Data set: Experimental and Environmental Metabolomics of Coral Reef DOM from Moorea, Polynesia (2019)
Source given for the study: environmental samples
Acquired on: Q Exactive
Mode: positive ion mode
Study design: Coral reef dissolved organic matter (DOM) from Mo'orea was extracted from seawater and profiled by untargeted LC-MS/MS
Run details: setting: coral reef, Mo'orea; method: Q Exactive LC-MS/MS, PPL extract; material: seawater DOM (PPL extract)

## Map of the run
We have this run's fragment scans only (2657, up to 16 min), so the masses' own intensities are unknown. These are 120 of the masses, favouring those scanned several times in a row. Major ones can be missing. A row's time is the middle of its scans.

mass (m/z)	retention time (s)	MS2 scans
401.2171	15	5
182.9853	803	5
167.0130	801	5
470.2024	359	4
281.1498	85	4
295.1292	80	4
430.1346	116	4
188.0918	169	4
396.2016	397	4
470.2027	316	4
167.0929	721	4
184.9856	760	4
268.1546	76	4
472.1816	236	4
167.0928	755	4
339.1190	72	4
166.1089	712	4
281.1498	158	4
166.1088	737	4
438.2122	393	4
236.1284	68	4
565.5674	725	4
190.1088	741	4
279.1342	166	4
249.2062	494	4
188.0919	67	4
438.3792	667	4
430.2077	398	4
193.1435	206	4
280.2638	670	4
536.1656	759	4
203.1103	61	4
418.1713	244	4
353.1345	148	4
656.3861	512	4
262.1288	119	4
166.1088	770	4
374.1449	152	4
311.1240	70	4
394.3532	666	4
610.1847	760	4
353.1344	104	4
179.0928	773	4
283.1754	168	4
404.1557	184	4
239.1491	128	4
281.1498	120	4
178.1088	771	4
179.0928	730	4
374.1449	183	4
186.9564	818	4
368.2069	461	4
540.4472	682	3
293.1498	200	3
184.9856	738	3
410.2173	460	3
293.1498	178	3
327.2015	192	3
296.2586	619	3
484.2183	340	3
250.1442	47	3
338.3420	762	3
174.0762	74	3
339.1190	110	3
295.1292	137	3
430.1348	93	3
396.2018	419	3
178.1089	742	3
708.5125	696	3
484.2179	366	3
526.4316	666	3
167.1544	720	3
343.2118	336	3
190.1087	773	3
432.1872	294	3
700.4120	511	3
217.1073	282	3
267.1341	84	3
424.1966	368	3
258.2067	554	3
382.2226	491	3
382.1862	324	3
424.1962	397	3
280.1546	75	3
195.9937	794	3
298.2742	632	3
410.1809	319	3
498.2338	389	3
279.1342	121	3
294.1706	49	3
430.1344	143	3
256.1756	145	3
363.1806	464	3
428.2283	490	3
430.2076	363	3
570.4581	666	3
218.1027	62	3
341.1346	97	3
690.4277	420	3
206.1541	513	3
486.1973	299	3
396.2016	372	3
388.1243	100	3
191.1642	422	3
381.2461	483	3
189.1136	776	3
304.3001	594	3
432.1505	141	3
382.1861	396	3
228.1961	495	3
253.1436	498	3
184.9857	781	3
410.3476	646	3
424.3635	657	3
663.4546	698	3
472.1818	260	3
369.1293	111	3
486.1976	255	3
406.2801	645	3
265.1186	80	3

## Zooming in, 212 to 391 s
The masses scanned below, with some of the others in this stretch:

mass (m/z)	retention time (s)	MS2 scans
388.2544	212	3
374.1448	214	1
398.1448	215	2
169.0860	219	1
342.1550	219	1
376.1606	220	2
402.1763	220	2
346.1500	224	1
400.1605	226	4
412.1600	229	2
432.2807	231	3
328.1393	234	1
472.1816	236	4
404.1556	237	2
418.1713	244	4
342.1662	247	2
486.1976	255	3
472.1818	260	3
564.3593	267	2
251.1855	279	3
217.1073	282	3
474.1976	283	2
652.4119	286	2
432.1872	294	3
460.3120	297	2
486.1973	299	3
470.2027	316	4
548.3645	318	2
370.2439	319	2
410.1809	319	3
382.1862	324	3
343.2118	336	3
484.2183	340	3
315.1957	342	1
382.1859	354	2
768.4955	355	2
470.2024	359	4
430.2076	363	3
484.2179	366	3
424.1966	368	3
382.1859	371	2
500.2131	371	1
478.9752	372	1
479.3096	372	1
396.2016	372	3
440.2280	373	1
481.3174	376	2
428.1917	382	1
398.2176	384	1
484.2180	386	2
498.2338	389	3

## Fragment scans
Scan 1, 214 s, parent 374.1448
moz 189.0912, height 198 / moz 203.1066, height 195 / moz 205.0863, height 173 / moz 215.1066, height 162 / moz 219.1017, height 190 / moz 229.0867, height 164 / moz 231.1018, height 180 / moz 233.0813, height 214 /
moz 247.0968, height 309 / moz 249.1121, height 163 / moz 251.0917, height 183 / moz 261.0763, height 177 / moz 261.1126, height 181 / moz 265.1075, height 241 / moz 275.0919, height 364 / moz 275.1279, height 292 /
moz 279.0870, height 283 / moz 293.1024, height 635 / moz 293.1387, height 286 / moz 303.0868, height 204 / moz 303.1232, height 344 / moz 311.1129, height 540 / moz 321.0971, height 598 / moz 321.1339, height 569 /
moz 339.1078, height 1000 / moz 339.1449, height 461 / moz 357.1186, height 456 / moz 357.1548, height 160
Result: C16H24NO9+; most likely C16H20O9 as [M+NH4]+. No structure assigned.
Peak assignments: 189.0912 C12H13O2+; 203.1066 C13H15O2+; 205.0863 C12H13O3+; 215.1066 C14H15O2+; 219.1017 C13H15O3+; 229.0867 C14H13O3+; 231.1018 C14H15O3+; 233.0813 C13H13O4+; 247.0968 C14H15O4+; 249.1121 C14H17O4+; 251.0917 C13H15O5+; 261.0763 C14H13O5+; 261.1126 C15H17O4+; 265.1075 C14H17O5+; 275.0919 C15H15O5+; 279.0870 C14H15O6+; 293.1024 C15H17O6+; 303.0868 C16H15O6+; 311.1129 C15H19O7+ (CH5NO2 lost); 321.0971 C16H17O7+ (2 H2O + NH3 lost); 339.1078 C16H19O8+ (H2O + NH3 lost); 357.1186 C16H21O9+ (NH3 lost)

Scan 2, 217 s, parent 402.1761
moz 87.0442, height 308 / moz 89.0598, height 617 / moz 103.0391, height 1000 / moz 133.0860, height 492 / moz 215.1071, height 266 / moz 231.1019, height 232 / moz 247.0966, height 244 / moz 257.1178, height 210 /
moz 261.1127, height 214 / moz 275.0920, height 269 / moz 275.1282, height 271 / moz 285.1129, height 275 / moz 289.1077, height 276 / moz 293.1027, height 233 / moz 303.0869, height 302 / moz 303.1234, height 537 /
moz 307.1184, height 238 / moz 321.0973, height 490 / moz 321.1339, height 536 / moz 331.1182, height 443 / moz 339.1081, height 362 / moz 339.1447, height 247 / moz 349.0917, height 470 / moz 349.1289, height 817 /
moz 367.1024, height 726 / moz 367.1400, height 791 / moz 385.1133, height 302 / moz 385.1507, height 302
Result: C18H28NO9+; most likely C18H24O9 as [M+NH4]+. No structure assigned.
Peak assignments: 87.0442 C4H7O2+; 89.0598 C4H9O2+; 103.0391 C4H7O3+; 133.0860 C6H13O3+; 215.1071 C14H15O2+; 257.1178 C16H17O3+; 261.1127 C15H17O4+; 275.0920 C15H15O5+; 275.1282 C16H19O4+; 285.1129 C17H17O4+; 289.1077 C16H17O5+; 293.1027 C15H17O6+; 303.0869 C16H15O6+; 303.1234 C17H19O5+; 307.1184 C16H19O6+; 321.0973 C16H17O7+; 321.1339 C17H21O6+; 331.1182 C18H19O6+; 339.1081 C16H19O8+; 339.1447 C17H23O7+ (CH5NO2 lost); 349.1289 C18H21O7+ (2 H2O + NH3 lost); 367.1400 C18H23O8+ (H2O + NH3 lost); 385.1507 C18H25O9+ (NH3 lost)

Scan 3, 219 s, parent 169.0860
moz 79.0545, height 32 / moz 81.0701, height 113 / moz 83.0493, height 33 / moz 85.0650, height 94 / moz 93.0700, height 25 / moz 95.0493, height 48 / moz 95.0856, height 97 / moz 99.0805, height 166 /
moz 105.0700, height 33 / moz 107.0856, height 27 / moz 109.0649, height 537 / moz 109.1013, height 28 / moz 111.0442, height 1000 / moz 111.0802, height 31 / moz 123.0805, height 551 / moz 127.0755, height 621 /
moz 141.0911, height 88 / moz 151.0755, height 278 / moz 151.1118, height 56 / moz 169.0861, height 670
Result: The ion is C9H13O3+.
Chance of each structure for C9H12O3 [M+H]+: 3-methyl-2-(3-oxobutyl)-2H-furan-5-one, CC(=O)CCC1OC(=O)C=C1C, p=0.18; Epoxyoxophorone, CC1(C)CC(=O)C2OC2(C)C1=O, p=0.04; 2-(3-oxobutyl)cyclopentane-1,3-dione, CC(=O)CCC1C(=O)CCC1=O, p=0.03; CC(=O)CCC1=C(C)COC1=O (in silico), p=0.03; not listed, p=0.72
Peak assignments: 81.0701 C6H9+ (C3H4O3 lost); 85.0650 C5H9O+ (C4H4O2 lost); 95.0493 C6H7O+ (C3H6O2 lost); 95.0856 C7H11+ (C2H2O3 lost); 99.0805 C6H11O+ (C3H2O2 lost); 109.0649 C7H9O+ (C2H4O2 lost); 111.0442 C6H7O2+ (C3H6O lost); 123.0805 C8H11O+ (CH2O2 lost); 127.0755 C7H11O2+ (C2H2O lost); 141.0911 C8H13O2+ (CO lost); 151.0755 C9H11O2+ (H2O lost); 169.0861 precursor

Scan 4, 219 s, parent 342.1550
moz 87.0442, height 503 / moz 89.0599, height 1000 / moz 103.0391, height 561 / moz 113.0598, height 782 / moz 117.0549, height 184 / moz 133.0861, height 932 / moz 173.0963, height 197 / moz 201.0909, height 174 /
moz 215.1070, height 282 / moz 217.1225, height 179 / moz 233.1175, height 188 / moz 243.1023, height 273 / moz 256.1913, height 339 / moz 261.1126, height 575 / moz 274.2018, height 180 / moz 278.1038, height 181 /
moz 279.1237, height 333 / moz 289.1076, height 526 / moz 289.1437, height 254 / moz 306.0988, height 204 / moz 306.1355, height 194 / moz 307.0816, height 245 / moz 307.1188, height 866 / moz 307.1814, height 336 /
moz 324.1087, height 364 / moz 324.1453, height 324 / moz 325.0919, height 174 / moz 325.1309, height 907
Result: The ion is C16H24NO7+.
Peak assignments: 87.0442 C4H7O2+; 89.0599 C4H9O2+; 103.0391 C4H7O3+; 113.0598 C6H9O2+; 117.0549 C5H9O3+; 133.0861 C6H13O3+; 173.0963 C12H13O+; 201.0909 C13H13O2+; 215.1070 C14H15O2+; 217.1225 C14H17O2+; 233.1175 C14H17O3+; 243.1023 C15H15O3+; 261.1126 C15H17O4+; 279.1237 C15H19O5+ (CH5NO2 lost); 289.1076 C16H17O5+ (2 H2O + NH3 lost); 307.1188 C16H19O6+ (H2O + NH3 lost); 324.1453 C16H22NO6+ (H2O lost)

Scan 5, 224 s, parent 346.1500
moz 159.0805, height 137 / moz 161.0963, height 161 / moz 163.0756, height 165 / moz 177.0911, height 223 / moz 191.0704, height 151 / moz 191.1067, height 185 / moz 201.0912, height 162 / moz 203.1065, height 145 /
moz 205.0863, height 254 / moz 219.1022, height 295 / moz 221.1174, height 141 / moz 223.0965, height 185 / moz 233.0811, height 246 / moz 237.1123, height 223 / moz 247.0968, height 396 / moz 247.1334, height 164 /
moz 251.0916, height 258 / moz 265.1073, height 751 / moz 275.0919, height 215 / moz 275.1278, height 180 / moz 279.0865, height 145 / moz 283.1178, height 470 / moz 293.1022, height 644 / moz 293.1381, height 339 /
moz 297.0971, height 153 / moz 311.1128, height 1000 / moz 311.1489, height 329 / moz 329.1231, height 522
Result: C15H24NO8+; most likely C15H20O8 as [M+NH4]+. No structure assigned.
Peak assignments: 159.0805 C11H11O+; 161.0963 C11H13O+; 163.0756 C10H11O2+; 177.0911 C11H13O2+; 191.1067 C12H15O2+; 201.0912 C13H13O2+; 203.1065 C13H15O2+; 205.0863 C12H13O3+; 219.1022 C13H15O3+; 221.1174 C13H17O3+; 223.0965 C12H15O4+; 233.0811 C13H13O4+; 237.1123 C13H17O4+; 247.0968 C14H15O4+; 251.0916 C13H15O5+; 265.1073 C14H17O5+; 275.0919 C15H15O5+; 279.0865 C14H15O6+; 283.1178 C14H19O6+ (CH5NO2 lost); 293.1022 C15H17O6+ (2 H2O + NH3 lost); 297.0971 C14H17O7+; 311.1128 C15H19O7+ (H2O + NH3 lost); 329.1231 C15H21O8+ (NH3 lost)

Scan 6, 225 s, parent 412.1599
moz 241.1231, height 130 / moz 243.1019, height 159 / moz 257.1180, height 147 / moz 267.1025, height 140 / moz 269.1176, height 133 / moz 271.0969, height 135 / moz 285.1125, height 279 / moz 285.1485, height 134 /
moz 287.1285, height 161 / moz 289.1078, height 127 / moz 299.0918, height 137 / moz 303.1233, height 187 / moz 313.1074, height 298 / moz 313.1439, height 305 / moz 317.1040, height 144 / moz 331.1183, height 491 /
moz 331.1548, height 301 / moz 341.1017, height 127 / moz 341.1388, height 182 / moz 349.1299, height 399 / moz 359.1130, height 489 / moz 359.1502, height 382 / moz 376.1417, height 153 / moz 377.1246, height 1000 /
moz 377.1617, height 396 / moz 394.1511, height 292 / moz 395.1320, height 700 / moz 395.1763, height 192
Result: The ion is C19H26NO9+.
Peak assignments: 241.1231 C16H17O2+; 243.1019 C15H15O3+; 257.1180 C16H17O3+; 267.1025 C17H15O3+; 269.1176 C17H17O3+; 271.0969 C16H15O4+; 285.1125 C17H17O4+; 285.1485 C18H21O3+; 287.1285 C17H19O4+; 289.1078 C16H17O5+; 299.0918 C17H15O5+; 303.1233 C17H19O5+; 313.1074 C18H17O5+; 331.1183 C18H19O6+; 341.1017 C19H17O6+; 359.1130 C19H19O7+ (2 H2O + NH3 lost); 377.1246 C19H21O8+ (H2O + NH3 lost); 394.1511 C19H24NO8+ (H2O lost)

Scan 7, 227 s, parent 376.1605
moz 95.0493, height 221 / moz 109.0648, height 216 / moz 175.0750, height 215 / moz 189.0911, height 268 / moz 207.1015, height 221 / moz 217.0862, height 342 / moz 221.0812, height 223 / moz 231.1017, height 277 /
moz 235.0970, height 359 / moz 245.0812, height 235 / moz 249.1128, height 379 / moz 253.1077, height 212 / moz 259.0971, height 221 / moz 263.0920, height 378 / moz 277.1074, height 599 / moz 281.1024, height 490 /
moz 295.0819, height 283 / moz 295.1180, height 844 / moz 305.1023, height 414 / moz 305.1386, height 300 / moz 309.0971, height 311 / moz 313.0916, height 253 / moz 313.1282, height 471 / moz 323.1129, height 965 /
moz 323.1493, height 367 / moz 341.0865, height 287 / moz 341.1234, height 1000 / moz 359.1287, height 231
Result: C16H26NO9+; most likely C16H22O9 as [M+NH4]+. No structure assigned.
Peak assignments: 95.0493 C6H7O+; 109.0648 C7H9O+; 175.0750 C11H11O2+; 189.0911 C12H13O2+; 207.1015 C12H15O3+; 217.0862 C13H13O3+; 231.1017 C14H15O3+; 235.0970 C13H15O4+; 245.0812 C14H13O4+; 249.1128 C14H17O4+; 253.1077 C13H17O5+; 259.0971 C15H15O4+; 263.0920 C14H15O5+; 277.1074 C15H17O5+; 281.1024 C14H17O6+; 295.0819 C14H15O7+; 295.1180 C15H19O6+; 305.1023 C16H17O6+; 309.0971 C15H17O7+; 313.0916 C14H17O8+; 313.1282 C15H21O7+ (CH5NO2 lost); 323.1129 C16H19O7+ (2 H2O + NH3 lost); 341.1234 C16H21O8+ (H2O + NH3 lost)

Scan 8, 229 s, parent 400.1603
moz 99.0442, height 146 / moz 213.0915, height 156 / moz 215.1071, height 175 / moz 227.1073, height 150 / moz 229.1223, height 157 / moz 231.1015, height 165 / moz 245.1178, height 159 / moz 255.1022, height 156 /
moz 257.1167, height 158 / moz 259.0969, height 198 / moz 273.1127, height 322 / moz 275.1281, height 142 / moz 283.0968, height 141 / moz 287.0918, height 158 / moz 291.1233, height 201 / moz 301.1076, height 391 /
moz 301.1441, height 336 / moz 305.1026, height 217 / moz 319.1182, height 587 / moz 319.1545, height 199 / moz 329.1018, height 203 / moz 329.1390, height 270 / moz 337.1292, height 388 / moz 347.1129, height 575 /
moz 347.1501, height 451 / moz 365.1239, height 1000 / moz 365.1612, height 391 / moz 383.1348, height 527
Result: C18H26NO9+; most likely C18H22O9 as [M+NH4]+. No structure assigned.
Peak assignments: 99.0442 C5H7O2+; 213.0915 C14H13O2+; 215.1071 C14H15O2+; 227.1073 C15H15O2+; 229.1223 C15H17O2+; 231.1015 C14H15O3+; 245.1178 C15H17O3+; 255.1022 C16H15O3+; 257.1167 C16H17O3+; 259.0969 C15H15O4+; 273.1127 C16H17O4+; 275.1281 C16H19O4+; 283.0968 C17H15O4+; 287.0918 C16H15O5+; 291.1233 C16H19O5+; 301.1076 C17H17O5+; 305.1026 C16H17O6+; 319.1182 C17H19O6+; 329.1018 C18H17O6+; 337.1292 C17H21O7+ (CH5NO2 lost); 347.1129 C18H19O7+ (2 H2O + NH3 lost); 365.1239 C18H21O8+ (H2O + NH3 lost); 383.1348 C18H23O9+ (NH3 lost)

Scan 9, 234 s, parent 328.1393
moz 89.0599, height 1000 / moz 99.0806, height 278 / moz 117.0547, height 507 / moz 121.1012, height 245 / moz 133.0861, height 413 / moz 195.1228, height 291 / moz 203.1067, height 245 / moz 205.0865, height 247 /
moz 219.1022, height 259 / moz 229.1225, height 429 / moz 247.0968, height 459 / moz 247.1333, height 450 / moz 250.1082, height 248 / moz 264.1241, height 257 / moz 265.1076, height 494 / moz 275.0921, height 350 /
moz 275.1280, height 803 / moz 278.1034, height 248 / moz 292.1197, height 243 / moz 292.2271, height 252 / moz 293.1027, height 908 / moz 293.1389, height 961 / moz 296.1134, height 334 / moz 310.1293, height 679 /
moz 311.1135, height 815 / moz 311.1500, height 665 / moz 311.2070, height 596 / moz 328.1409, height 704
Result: The ion is C15H22NO7+.
Peak assignments: 89.0599 C4H9O2+; 99.0806 C6H11O+; 117.0547 C5H9O3+; 121.1012 C9H13+; 133.0861 C6H13O3+; 203.1067 C13H15O2+; 205.0865 C12H13O3+; 219.1022 C13H15O3+; 247.0968 C14H15O4+; 250.1082 C13H16NO4+ (C2H6O3 lost); 264.1241 C14H18NO4+ (CH2O2 + H2O lost); 265.1076 C14H17O5+ (CH5NO2 lost); 275.0921 C15H15O5+ (2 H2O + NH3 lost); 278.1034 C14H16NO5+; 293.1027 C15H17O6+ (H2O + NH3 lost); 296.1134 C14H18NO6+ (CH4O lost); 310.1293 C15H20NO6+ (H2O lost); 311.1135 C15H19O7+ (NH3 lost); 328.1409 precursor

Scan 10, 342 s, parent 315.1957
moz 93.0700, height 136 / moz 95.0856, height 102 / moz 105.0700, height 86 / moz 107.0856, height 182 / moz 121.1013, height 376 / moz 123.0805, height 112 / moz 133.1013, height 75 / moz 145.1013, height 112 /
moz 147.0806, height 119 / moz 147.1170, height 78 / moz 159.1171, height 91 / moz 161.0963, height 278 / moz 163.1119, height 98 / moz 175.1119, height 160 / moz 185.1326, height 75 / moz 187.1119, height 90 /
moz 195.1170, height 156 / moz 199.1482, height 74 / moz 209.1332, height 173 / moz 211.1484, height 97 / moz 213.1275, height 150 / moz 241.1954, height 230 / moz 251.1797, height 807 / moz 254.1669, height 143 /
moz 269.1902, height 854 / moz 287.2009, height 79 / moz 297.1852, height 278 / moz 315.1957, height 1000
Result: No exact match. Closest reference: 7-hydroxy-1,4a-dimethyl-9-oxo-7-propan-2-yl-2,3,4,4b,5,6,10,10a-octahydrophenanthrene-1-carboxylic acid, CC(C)C1(O)C=C2C(=O)CC3C(C)(C(=O)O)CCCC3(C)C2CC1 ([M+H-H2O]+ 317.2111), shifted by -2.0157 (-H2). That gives C20H27O3+. The link is tentative.
Peak assignments: 93.0700 C7H9+; 95.0856 C7H11+; 105.0700 C8H9+; 107.0856 C8H11+; 121.1013 C9H13+; 123.0805 C8H11O+; 133.1013 C10H13+; 145.1013 C11H13+; 147.0806 C10H11O+; 147.1170 C11H15+; 159.1171 C12H15+; 161.0963 C11H13O+; 163.1119 C11H15O+; 175.1119 C12H15O+; 185.1326 C14H17+; 187.1119 C13H15O+; 195.1170 C15H15+; 199.1482 C15H19+; 209.1332 C16H17+; 211.1484 C16H19+; 213.1275 C15H17O+; 241.1954 C18H25+ (C2H2O3 lost); 251.1797 C19H23+ (CH2O2 + H2O lost); 269.1902 C19H25O+ (CH2O2 lost); 297.1852 C20H25O2+ (H2O lost); 315.1957 precursor

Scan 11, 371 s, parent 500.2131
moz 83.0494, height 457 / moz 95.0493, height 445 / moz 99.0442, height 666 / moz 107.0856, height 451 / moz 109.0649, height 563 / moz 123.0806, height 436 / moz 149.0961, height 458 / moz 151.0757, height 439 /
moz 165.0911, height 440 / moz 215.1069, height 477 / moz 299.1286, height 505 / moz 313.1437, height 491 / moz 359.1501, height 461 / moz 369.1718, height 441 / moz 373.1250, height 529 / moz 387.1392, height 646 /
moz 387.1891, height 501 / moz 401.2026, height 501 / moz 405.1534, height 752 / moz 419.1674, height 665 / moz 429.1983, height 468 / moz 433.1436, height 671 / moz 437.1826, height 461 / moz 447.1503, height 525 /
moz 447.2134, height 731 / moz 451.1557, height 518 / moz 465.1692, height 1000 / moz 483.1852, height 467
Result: The ion is C23H34NO11+. This scan alone may not settle the call.
Peak assignments: 83.0494 C5H7O+; 95.0493 C6H7O+; 99.0442 C5H7O2+; 107.0856 C8H11+; 109.0649 C7H9O+; 123.0806 C8H11O+; 149.0961 C10H13O+; 151.0757 C9H11O2+; 165.0911 C10H13O2+; 215.1069 C14H15O2+; 359.1501 C20H23O6+; 387.1891 C18H29NO8+•; 483.1852 C23H31O11+ (NH3 lost)

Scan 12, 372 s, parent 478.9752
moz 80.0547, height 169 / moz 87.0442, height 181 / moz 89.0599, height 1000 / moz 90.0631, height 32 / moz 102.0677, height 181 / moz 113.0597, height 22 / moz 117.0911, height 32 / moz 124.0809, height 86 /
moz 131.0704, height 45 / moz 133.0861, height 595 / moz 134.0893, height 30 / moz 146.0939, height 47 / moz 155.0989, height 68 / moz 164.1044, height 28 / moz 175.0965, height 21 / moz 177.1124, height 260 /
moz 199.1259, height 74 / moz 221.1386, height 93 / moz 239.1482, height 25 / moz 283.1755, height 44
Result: Small ions: 133.0861 C6H13O3+, 89.0599 C4H9O2+, 87.0442 C4H7O2+. Commonly read as 133.0861 (polyethylene glycol unit), 89.0599 (polyethylene glycol unit), though other structures fit. No confident formula. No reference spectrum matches.

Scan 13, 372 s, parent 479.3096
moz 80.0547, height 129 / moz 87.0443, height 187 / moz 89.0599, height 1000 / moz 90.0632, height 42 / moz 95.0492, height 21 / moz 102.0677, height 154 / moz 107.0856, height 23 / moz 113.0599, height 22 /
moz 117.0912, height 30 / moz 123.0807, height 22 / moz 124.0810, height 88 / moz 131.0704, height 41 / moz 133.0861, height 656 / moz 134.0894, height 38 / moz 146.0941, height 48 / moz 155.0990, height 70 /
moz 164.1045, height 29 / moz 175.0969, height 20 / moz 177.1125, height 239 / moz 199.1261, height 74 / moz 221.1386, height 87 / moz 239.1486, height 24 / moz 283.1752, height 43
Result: Small ions: 133.0861 C6H13O3+, 89.0599 C4H9O2+, 87.0443 C4H7O2+. Commonly read as 133.0861 (polyethylene glycol unit), 89.0599 (polyethylene glycol unit), though other structures fit. No confident formula. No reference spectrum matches.

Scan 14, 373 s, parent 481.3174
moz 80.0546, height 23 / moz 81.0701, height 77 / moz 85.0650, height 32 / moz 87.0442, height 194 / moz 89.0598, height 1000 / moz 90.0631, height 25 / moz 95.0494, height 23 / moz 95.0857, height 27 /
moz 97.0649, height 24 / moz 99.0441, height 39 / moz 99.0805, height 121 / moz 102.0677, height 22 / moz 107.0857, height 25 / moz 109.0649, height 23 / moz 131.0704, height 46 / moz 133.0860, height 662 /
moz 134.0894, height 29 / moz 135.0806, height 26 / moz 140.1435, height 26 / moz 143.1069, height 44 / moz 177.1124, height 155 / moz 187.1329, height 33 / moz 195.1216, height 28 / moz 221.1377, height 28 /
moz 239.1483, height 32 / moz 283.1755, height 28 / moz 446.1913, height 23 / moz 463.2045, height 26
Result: Small ions: 133.0860 C6H13O3+, 99.0805 C6H11O+, 89.0598 C4H9O2+, 87.0442 C4H7O2+, 81.0701 C6H9+. Commonly read as 133.0860 (polyethylene glycol unit), 89.0598 (polyethylene glycol unit), though other structures fit. Formula candidates: C27H45O7+ 0.15. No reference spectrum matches.

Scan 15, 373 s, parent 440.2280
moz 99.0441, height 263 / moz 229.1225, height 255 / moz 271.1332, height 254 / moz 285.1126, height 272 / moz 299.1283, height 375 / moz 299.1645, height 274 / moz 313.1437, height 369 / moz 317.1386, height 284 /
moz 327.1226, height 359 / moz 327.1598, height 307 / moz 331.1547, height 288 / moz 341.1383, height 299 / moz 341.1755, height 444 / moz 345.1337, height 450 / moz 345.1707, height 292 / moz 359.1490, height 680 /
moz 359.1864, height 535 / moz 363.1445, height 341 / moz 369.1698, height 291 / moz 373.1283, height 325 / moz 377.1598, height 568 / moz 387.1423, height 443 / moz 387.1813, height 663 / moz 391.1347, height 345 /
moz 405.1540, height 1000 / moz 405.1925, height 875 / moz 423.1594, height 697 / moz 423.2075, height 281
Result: C22H34NO8+; most likely C22H30O8 as [M+NH4]+. No structure assigned.
Peak assignments: 99.0441 C5H7O2+; 229.1225 C15H17O2+; 299.1645 C19H23O3+; 313.1437 C19H21O4+; 327.1226 C19H19O5+; 327.1598 C20H23O4+; 331.1547 C19H23O5+; 341.1383 C20H21O5+; 341.1755 C21H25O4+; 345.1337 C19H21O6+; 345.1707 C20H25O5+; 359.1490 C20H23O6+; 359.1864 C21H27O5+; 363.1445 C19H23O7+; 369.1698 C22H25O5+; 377.1598 C20H25O7+; 387.1813 C22H27O6+ (2 H2O + NH3 lost)

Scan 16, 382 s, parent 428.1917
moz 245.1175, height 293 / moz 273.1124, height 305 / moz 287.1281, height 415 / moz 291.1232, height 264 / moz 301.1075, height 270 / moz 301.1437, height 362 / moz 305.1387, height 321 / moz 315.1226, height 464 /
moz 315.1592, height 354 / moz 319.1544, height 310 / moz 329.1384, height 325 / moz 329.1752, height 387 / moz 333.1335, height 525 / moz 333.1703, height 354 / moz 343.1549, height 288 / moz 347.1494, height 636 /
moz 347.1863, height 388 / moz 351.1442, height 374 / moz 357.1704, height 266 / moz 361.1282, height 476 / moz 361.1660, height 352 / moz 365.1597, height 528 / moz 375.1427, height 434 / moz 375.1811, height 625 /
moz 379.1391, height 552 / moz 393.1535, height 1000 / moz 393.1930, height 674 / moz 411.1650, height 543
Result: C20H30NO9+; most likely C20H26O9 as [M+NH4]+. No structure assigned.
Peak assignments: 245.1175 C15H17O3+; 287.1281 C17H19O4+; 291.1232 C16H19O5+; 301.1075 C17H17O5+; 301.1437 C18H21O4+; 305.1387 C17H21O5+; 315.1226 C18H19O5+; 315.1592 C19H23O4+; 319.1544 C18H23O5+; 329.1384 C19H21O5+; 333.1335 C18H21O6+; 333.1703 C19H25O5+ (CH5NO4 lost); 347.1494 C19H23O6+; 351.1442 C18H23O7+ (C2H7NO2 lost); 361.1282 C19H21O7+; 365.1597 C19H25O7+ (CH5NO2 lost); 379.1391 C19H23O8+; 411.1650 C20H27O9+ (NH3 lost)

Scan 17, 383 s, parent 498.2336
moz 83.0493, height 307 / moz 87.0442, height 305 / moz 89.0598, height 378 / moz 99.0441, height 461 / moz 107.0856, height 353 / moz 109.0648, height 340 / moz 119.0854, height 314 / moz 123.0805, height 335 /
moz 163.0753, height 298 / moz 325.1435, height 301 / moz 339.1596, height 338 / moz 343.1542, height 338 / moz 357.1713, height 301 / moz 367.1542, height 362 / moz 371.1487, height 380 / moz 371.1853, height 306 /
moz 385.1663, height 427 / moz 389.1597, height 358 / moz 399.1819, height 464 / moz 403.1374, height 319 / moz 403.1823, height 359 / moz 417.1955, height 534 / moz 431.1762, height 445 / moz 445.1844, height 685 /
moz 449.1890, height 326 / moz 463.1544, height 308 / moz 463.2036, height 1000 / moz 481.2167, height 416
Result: C24H36NO10+; most likely C24H32O10 as [M+NH4]+. No structure assigned.
Peak assignments: 83.0493 C5H7O+; 87.0442 C4H7O2+; 89.0598 C4H9O2+; 99.0441 C5H7O2+; 107.0856 C8H11+; 109.0648 C7H9O+; 119.0854 C9H11+; 123.0805 C8H11O+; 163.0753 C10H11O2+; 339.1596 C21H23O4+; 367.1542 C22H23O5+; 371.1487 C21H23O6+; 371.1853 C22H27O5+; 389.1597 C21H25O7+

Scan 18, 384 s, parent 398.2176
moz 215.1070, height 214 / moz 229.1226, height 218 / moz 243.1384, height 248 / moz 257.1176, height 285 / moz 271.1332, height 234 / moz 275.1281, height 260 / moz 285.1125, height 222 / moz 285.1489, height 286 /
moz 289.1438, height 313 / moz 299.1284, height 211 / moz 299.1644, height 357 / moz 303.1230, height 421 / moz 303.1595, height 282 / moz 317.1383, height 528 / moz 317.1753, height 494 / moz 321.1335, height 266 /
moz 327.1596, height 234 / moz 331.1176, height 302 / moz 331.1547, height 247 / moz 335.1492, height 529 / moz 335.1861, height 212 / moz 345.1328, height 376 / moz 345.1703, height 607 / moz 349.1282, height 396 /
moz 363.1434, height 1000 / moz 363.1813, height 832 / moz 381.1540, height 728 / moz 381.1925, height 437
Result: C20H32NO7+; most likely C20H28O7 as [M+NH4]+. No structure assigned.
Peak assignments: 215.1070 C14H15O2+; 271.1332 C17H19O3+; 285.1125 C17H17O4+; 285.1489 C18H21O3+; 289.1438 C17H21O4+; 299.1284 C18H19O4+; 299.1644 C19H23O3+; 303.1230 C17H19O5+; 303.1595 C18H23O4+; 317.1383 C18H21O5+; 317.1753 C19H25O4+; 321.1335 C17H21O6+; 327.1596 C20H23O4+; 331.1547 C19H23O5+; 335.1492 C18H23O6+; 335.1861 C19H27O5+ (CH5NO2 lost); 345.1703 C20H25O5+ (2 H2O + NH3 lost); 363.1813 C20H27O6+ (H2O + NH3 lost)

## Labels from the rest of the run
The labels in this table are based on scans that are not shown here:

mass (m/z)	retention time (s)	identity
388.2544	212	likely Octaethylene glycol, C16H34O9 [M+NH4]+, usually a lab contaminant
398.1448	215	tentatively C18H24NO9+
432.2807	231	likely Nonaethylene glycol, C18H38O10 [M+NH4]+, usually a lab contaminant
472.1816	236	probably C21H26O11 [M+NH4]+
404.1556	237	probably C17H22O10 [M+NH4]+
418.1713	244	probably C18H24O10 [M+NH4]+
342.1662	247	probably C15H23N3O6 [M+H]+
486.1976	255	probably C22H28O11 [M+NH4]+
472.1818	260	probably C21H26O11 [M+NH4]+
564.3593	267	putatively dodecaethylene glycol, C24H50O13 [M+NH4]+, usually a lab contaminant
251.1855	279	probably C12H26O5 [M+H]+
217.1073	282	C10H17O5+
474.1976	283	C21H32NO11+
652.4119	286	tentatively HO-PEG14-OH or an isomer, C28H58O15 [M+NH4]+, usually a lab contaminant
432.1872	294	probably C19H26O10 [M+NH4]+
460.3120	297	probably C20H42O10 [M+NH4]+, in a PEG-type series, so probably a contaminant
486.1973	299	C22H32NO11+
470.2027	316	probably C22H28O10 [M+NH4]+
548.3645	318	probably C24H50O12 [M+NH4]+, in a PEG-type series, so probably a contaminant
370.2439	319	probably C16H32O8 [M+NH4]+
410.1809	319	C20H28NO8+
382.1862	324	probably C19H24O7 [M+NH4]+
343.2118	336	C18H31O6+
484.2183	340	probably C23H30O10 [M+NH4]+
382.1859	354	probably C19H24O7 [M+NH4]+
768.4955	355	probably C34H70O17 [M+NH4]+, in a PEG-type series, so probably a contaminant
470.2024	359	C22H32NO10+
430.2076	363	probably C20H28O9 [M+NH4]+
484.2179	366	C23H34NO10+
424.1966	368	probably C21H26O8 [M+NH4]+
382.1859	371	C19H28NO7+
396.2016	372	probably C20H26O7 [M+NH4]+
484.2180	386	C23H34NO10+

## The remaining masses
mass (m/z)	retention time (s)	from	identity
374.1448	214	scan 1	probably C16H20O9 [M+NH4]+
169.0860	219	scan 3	C9H13O3+
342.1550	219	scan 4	C16H24NO7+
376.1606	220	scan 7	probably C16H22O9 [M+NH4]+
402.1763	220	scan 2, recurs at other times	probably C18H24O9 [M+NH4]+ (perhaps background, or a peak's tail)
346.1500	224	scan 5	probably C15H20O8 [M+NH4]+
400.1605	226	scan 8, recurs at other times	probably C18H22O9 [M+NH4]+ (perhaps background, or a peak's tail)
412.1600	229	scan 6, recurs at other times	C19H26NO9+ (perhaps background, or a peak's tail)
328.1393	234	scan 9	C15H22NO7+
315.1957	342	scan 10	C20H27O3+
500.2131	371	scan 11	probably C23H34NO11+
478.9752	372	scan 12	no label
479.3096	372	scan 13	no label
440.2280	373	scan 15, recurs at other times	probably C22H30O8 [M+NH4]+ (perhaps background, or a peak's tail)
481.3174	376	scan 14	no label
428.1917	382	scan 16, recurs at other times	probably C20H26O9 [M+NH4]+ (perhaps background, or a peak's tail)
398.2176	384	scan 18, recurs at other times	probably C20H28O7 [M+NH4]+ (perhaps background, or a peak's tail)
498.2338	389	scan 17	probably C24H32O10 [M+NH4]+